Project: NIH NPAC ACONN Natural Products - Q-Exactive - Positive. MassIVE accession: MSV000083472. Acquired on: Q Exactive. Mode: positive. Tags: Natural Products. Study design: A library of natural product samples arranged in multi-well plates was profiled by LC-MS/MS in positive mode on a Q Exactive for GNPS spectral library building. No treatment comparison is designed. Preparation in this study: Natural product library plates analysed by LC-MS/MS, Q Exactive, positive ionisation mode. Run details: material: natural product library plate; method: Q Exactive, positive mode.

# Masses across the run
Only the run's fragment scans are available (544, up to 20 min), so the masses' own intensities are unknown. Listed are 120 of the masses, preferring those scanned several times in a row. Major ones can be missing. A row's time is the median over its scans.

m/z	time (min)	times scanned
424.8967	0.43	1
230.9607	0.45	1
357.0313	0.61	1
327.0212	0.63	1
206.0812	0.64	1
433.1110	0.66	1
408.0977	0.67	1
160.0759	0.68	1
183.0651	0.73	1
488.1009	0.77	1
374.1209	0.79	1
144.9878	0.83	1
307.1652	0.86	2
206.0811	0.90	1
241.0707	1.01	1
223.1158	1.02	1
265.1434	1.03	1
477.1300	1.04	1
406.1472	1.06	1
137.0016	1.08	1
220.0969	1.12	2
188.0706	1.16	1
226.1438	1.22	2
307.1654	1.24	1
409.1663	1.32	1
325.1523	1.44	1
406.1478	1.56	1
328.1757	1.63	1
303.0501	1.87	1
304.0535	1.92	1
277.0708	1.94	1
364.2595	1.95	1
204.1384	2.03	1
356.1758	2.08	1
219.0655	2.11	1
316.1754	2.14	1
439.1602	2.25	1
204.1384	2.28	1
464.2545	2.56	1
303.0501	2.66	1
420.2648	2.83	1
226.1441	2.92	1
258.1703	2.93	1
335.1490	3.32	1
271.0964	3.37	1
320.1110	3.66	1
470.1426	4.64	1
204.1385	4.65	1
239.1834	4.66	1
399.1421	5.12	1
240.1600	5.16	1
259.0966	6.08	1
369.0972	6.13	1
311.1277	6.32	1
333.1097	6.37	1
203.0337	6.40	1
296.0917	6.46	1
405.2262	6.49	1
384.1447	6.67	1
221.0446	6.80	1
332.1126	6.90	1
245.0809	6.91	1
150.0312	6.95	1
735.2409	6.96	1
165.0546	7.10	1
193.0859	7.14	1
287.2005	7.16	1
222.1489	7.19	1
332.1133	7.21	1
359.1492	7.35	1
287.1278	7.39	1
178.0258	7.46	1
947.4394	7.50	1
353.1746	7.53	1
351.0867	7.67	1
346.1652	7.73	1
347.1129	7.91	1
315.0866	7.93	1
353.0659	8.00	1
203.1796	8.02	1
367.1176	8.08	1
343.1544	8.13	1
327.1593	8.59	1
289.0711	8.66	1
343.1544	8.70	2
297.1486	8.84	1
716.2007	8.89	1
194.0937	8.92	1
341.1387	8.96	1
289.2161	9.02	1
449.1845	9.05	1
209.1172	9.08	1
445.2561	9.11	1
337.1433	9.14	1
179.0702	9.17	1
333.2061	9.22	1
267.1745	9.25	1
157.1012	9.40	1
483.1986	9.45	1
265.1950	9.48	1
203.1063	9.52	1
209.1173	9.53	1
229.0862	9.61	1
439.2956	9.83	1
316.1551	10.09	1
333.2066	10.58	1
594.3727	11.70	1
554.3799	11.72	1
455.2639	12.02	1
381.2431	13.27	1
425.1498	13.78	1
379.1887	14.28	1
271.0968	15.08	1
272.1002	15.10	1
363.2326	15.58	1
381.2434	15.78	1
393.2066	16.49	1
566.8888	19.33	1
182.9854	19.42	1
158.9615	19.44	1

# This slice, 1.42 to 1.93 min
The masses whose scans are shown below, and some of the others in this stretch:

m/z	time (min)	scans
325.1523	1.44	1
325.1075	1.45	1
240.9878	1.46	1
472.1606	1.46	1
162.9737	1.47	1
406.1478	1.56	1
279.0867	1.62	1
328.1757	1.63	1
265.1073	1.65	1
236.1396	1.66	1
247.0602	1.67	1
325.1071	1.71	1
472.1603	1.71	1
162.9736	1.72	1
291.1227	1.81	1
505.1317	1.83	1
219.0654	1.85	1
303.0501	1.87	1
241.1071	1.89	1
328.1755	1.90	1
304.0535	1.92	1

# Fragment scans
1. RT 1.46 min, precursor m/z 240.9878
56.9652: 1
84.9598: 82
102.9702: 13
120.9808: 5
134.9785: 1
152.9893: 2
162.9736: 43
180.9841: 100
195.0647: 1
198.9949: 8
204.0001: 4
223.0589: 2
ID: Likely inorganic or metal-containing ion. This scan alone may not settle the call. Confidence 0.78.

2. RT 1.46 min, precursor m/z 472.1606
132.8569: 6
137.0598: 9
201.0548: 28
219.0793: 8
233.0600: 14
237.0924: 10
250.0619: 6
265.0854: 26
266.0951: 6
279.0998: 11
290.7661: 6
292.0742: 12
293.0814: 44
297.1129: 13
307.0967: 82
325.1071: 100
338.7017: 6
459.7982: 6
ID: The ion is C24H26NO9+. Confidence 0.99.
Peaks:
- 137.0598 = C8H9O2+
- 201.0548 = C12H9O3+
- 233.0600 = C16H9O2+
- 265.0854 = C17H13O3+
- 293.0814 = C18H13O4+ loss of C6H13NO5
- 297.1129 = C18H17O4+ loss of C6H9NO5
- 307.0967 = C19H15O4+ loss of C5H11NO5
- 325.1071 = C19H17O5+ loss of C5H9NO4

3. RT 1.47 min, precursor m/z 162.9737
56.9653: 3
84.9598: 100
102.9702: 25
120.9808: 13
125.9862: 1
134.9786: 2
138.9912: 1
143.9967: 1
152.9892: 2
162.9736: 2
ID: Likely inorganic or metal-containing ion. Confidence 0.80.

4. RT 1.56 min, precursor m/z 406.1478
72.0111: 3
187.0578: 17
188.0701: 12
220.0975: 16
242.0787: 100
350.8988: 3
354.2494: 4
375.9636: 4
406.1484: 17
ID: Ranked ion formulas (unconfirmed): C18H25NNaO8+, score 0.45. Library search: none.

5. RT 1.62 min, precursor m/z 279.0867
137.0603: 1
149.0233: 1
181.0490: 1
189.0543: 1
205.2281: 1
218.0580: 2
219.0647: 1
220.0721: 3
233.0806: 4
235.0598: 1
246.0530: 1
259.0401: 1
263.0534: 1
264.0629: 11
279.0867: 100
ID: C14H15O6+; most likely C14H14O6 as [M+H]+. No structure assigned. Confidence 0.96. Likely class: Benzopyrans.
Peaks:
- 137.0603 = C8H9O2+ loss of C6H6O4
- 149.0233 = C8H5O3+ loss of C6H10O3
- 181.0490 = C9H9O4+ loss of C5H6O2
- 189.0543 = C11H9O3+ loss of C3H6O3
- 218.0580 = C12H10O4+•
- 219.0647 = C12H11O4+ loss of C2H4O2
- 220.0721 = C12H12O4+•
- 233.0806 = C13H13O4+ loss of CH2O2
- 235.0598 = C12H11O5+ loss of C2H4O
- 264.0629 = C13H12O6+•
- 279.0867 = C14H15O6+ precursor

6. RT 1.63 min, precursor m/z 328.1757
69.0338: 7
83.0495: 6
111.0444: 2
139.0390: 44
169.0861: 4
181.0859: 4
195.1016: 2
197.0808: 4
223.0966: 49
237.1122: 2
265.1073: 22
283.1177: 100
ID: The ion is C16H26NO6+. Confidence 0.97.
Peaks:
- 69.0338 = C4H5O+
- 83.0495 = C5H7O+
- 139.0390 = C7H7O3+ loss of C9H19NO3
- 181.0859 = C10H13O3+ loss of C6H13NO3
- 197.0808 = C10H13O4+ loss of C6H13NO2
- 223.0966 = C12H15O4+ loss of C4H11NO2
- 265.1073 = C14H17O5+
- 283.1177 = C14H19O6+ loss of C2H7N

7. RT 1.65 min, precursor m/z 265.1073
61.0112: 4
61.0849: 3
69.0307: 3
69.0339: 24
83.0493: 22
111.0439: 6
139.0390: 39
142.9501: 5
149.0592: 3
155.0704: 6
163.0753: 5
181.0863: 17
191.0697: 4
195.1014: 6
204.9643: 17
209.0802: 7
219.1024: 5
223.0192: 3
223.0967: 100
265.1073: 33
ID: The ion is C14H17O5+. Confidence 0.99.
Peaks:
- 69.0339 = C4H5O+ loss of C10H12O4
- 83.0493 = C5H7O+ loss of C9H10O4
- 111.0439 = C6H7O2+ loss of C8H10O3
- 139.0390 = C7H7O3+ loss of C7H10O2
- 155.0704 = C8H11O3+ loss of C6H6O2
- 163.0753 = C10H11O2+ loss of C4H6O3
- 181.0863 = C10H13O3+ loss of C4H4O2
- 195.1014 = C11H15O3+ loss of C3H2O2
- 209.0802 = C11H13O4+ loss of C3H4O
- 219.1024 = C13H15O3+ loss of CH2O2
- 223.0967 = C12H15O4+ loss of C2H2O
- 265.1073 = C14H17O5+ precursor

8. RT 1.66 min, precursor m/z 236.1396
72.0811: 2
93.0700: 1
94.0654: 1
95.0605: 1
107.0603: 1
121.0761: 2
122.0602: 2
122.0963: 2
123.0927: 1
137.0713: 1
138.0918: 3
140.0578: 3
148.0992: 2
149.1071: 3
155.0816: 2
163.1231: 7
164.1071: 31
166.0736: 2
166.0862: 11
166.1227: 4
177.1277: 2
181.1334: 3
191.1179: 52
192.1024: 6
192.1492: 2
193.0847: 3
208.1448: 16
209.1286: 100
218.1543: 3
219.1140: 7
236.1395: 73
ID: Tentative composition C12H18N3O2+. Confidence 0.89.
Peaks:
- 163.1231 = C10H15N2+ loss of C2H3NO2
- 164.1071 = C10H14NO+ loss of C2H4N2O
- 166.0862 = C9H12NO2+ loss of C3H6N2
- 191.1179 = C11H15N2O+ loss of CH3NO
- 192.1024 = C11H14NO2+ loss of CH4N2
- 208.1448 = C11H18N3O+ loss of CO
- 209.1286 = C11H17N2O2+ loss of HCN
- 236.1395 = C12H18N3O2+ precursor

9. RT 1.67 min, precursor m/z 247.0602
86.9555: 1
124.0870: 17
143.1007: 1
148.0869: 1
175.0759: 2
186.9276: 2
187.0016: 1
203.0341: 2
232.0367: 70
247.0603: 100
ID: C13H11O5+; most likely C13H10O5 as [M+H]+. No structure assigned. Confidence 0.99.
Possible structures for C13H10O5 [M+H]+ (probability):
- 5,6-dimethoxyfuro[2,3-h]chromen-2-one, COc1c(OC)c2occc2c2oc(=O)ccc12: 0.15
- 4,7-dimethoxyfuro[3,2-g]chromen-5-one, COc1cc(=O)c2c(OC)c3ccoc3cc2o1: 0.06
- 4,5-dimethoxyfuro[3,2-f]chromen-7-one, COc1c(OC)c2oc(=O)ccc2c2ccoc12: 0.05
- 2,3-dimethoxyfuro[3,2-g]chromen-7-one, COc1oc2cc3oc(=O)ccc3cc2c1OC: 0.04
- 3,4-dimethoxyfuro[3,2-g]chromen-7-one, COc1coc2cc3oc(=O)ccc3c(OC)c12: 0.03
- something else: 0.67
Peaks:
- 232.0367 = C12H8O5+•
- 247.0603 = C13H11O5+ precursor

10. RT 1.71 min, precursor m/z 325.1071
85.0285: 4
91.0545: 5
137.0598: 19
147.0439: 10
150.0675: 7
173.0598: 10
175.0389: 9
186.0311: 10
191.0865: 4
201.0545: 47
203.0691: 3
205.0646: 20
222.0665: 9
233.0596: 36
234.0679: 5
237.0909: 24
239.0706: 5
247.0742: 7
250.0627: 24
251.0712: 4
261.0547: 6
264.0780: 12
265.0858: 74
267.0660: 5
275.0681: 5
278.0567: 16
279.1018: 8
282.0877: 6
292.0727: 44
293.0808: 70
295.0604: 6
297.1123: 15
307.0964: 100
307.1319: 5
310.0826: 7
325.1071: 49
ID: The ion is C19H17O5+. Confidence 1.00.
Peaks:
- 85.0285 = C4H5O2+
- 91.0545 = C7H7+
- 137.0598 = C8H9O2+ loss of C11H8O3
- 147.0439 = C9H7O2+ loss of C10H10O3
- 173.0598 = C11H9O2+ loss of C8H8O3
- 175.0389 = C10H7O3+ loss of C9H10O2
- 186.0311 = C11H6O3+•
- 201.0545 = C12H9O3+ loss of C7H8O2
- 205.0646 = C15H9O+ loss of C4H8O4
- 233.0596 = C16H9O2+ loss of C3H8O3
- 237.0909 = C16H13O2+ loss of C3H4O3
- 239.0706 = C15H11O3+ loss of C4H6O2
- 250.0627 = C16H10O3+•
- 251.0712 = C16H11O3+ loss of C3H6O2
- 261.0547 = C17H9O3+
- 264.0780 = C17H12O3+•
- 265.0858 = C17H13O3+ loss of C2H4O2
- 267.0660 = C16H11O4+ loss of C3H6O
- 278.0567 = C17H10O4+•
- 279.1018 = C18H15O3+ loss of CH2O2
- 292.0727 = C18H12O4+•
- 293.0808 = C18H13O4+ loss of CH4O
- 295.0604 = C17H11O5+ loss of C2H6
- 297.1123 = C18H17O4+ loss of CO
- 307.0964 = C19H15O4+ loss of H2O
- 325.1071 = C19H17O5+ precursor

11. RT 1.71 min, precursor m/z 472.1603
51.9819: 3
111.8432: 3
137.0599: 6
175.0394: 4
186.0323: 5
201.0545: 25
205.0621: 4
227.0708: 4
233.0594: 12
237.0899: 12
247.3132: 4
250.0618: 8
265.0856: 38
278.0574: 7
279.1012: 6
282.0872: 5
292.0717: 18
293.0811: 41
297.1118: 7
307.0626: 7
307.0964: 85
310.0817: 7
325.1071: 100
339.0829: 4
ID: The ion is C24H26NO9+. Confidence 0.99.
Peaks:
- 137.0599 = C8H9O2+
- 175.0394 = C10H7O3+
- 201.0545 = C12H9O3+
- 227.0708 = C14H11O3+
- 233.0594 = C16H9O2+
- 265.0856 = C17H13O3+
- 279.1012 = C18H15O3+ loss of C6H11NO6
- 293.0811 = C18H13O4+ loss of C6H13NO5
- 297.1118 = C18H17O4+ loss of C6H9NO5
- 307.0964 = C19H15O4+ loss of C5H11NO5
- 325.1071 = C19H17O5+ loss of C5H9NO4

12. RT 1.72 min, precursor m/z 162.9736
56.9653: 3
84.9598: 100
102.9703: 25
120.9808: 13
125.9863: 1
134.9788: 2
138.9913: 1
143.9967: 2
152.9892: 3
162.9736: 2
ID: Likely inorganic or metal-containing ion. Confidence 0.80.

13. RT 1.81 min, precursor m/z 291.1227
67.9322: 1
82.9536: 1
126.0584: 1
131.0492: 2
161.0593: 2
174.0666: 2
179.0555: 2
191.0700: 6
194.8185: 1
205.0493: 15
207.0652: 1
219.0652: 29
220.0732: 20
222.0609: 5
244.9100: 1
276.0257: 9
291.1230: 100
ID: C16H19O5+; most likely C16H18O5 as [M+H]+. No structure assigned. Confidence 0.97. Likely class: Coumarins and derivatives.
Peaks:
- 131.0492 = C9H7O+ loss of C7H12O4
- 161.0593 = C10H9O2+ loss of C6H10O3
- 191.0700 = C11H11O3+ loss of C5H8O2
- 205.0493 = C11H9O4+ loss of C5H10O
- 207.0652 = C11H11O4+ loss of C5H8O
- 219.0652 = C12H11O4+ loss of C4H8O
- 220.0732 = C12H12O4+•
- 291.1230 = C16H19O5+ precursor

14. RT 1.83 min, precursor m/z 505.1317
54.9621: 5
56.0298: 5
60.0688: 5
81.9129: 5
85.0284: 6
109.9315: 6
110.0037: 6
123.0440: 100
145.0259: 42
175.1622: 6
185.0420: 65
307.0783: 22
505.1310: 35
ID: C22H26NaO12+; most likely C22H26O12 as [M+Na]+. No structure assigned. Confidence 0.92.
Possible structures for C22H26O12 [M+Na]+ (probability):
- COc1cc(C(=O)OCc2ccc(OC3OC(CO)C(O)C(O)C3O)c(O)c2)cc(OC)c1O: 0.31
- something else: 0.69
Peaks:
- 85.0284 = C4H5O2+
- 123.0440 = C7H7O2+
- 145.0259 = C7H6NaO2+
- 185.0420 = C6H10NaO5+
- 307.0783 = C13H16NaO7+ loss of C9H10O5
- 505.1310 = C22H26NaO12+ precursor

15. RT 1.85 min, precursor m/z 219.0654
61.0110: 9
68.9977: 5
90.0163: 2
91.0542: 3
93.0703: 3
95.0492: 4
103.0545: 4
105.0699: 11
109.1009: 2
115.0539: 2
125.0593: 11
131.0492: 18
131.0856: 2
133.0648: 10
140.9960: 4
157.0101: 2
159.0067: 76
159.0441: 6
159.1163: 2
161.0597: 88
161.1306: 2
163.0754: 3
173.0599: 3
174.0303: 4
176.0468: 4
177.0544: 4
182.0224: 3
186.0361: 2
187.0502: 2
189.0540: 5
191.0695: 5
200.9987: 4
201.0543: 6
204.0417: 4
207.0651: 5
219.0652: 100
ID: The ion is C12H11O4+. Confidence 1.00.
Possible structures for C12H12O5 [M+H-H2O]+ (probability):
- Murrayacarpin B, COc1cc(OC)c2ccc(=O)oc2c1CO: 0.20
- COc1cc2oc(=O)ccc2c(OC)c1CO (in silico): 0.08
- something else: 0.72
Peaks:
- 68.9977 = C3HO2+ loss of C9H10O2
- 95.0492 = C6H7O+ loss of C6H4O3
- 103.0545 = C8H7+ loss of C4H4O4
- 105.0699 = C8H9+ loss of C4H2O4
- 131.0492 = C9H7O+ loss of C3H4O3
- 133.0648 = C9H9O+ loss of C3H2O3
- 159.0441 = C10H7O2+ loss of C2H4O2
- 161.0597 = C10H9O2+ loss of C2H2O2
- 177.0544 = C10H9O3+ loss of C2H2O
- 189.0540 = C11H9O3+ loss of CH2O
- 191.0695 = C11H11O3+ loss of CO
- 201.0543 = C12H9O3+ loss of H2O
- 219.0652 = C12H11O4+ precursor

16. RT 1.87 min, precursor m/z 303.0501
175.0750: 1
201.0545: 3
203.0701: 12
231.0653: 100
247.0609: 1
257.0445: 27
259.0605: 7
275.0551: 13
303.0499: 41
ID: The ion is C15H11O7+. Confidence 1.00.
Peaks:
- 203.0701 = C12H11O3+ loss of C3O4
- 231.0653 = C13H11O4+ loss of C2O3
- 257.0445 = C14H9O5+ loss of CH2O2
- 259.0605 = C14H11O5+ loss of CO2
- 275.0551 = C14H11O6+ loss of CO
- 303.0499 = C15H11O7+ precursor

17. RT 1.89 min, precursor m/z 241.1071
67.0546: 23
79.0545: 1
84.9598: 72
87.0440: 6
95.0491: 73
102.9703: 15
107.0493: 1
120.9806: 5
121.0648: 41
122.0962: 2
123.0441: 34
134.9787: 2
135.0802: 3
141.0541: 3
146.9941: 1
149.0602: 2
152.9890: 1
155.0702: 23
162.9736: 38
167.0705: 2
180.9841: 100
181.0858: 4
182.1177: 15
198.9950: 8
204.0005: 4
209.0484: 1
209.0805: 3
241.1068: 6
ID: Tentative composition C12H17O5+. Much of the strong signal is not assigned to this ion.

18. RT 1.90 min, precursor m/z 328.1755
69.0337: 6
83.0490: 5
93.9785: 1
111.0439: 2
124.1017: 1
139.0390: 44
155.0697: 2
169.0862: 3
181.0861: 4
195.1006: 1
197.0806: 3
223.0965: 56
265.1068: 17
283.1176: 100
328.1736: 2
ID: The ion is C16H26NO6+. Confidence 0.97.
Peaks:
- 69.0337 = C4H5O+
- 83.0490 = C5H7O+
- 139.0390 = C7H7O3+ loss of C9H19NO3
- 223.0965 = C12H15O4+ loss of C4H11NO2
- 265.1068 = C14H17O5+
- 283.1176 = C14H19O6+ loss of C2H7N
- 328.1736 = C16H26NO6+ precursor

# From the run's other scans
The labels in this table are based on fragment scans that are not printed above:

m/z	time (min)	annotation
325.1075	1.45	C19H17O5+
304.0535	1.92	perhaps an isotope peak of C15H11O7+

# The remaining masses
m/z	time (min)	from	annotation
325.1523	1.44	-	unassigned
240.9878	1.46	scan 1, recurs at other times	probably an inorganic or metal-containing ion (perhaps background, or a peak's tail)
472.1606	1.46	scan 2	C24H26NO9+
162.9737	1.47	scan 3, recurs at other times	probably an inorganic or metal-containing ion (perhaps background, or a peak's tail)
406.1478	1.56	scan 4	unassigned
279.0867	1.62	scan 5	probably C14H14O6 [M+H]+
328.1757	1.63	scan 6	C16H26NO6+
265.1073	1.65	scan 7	C14H17O5+
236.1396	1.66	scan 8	tentatively C12H18N3O2+
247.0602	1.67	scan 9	probably C13H10O5 [M+H]+
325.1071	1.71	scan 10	C19H17O5+
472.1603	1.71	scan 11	C24H26NO9+
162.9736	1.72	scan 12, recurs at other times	probably an inorganic or metal-containing ion (perhaps background, or a peak's tail)
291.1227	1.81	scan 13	probably C16H18O5 [M+H]+
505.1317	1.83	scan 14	probably C22H26O12 [M+Na]+
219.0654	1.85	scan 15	C12H11O4+
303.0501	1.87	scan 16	C15H11O7+
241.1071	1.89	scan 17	tentatively C12H17O5+ (the spectrum may be mixed)
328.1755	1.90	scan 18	C16H26NO6+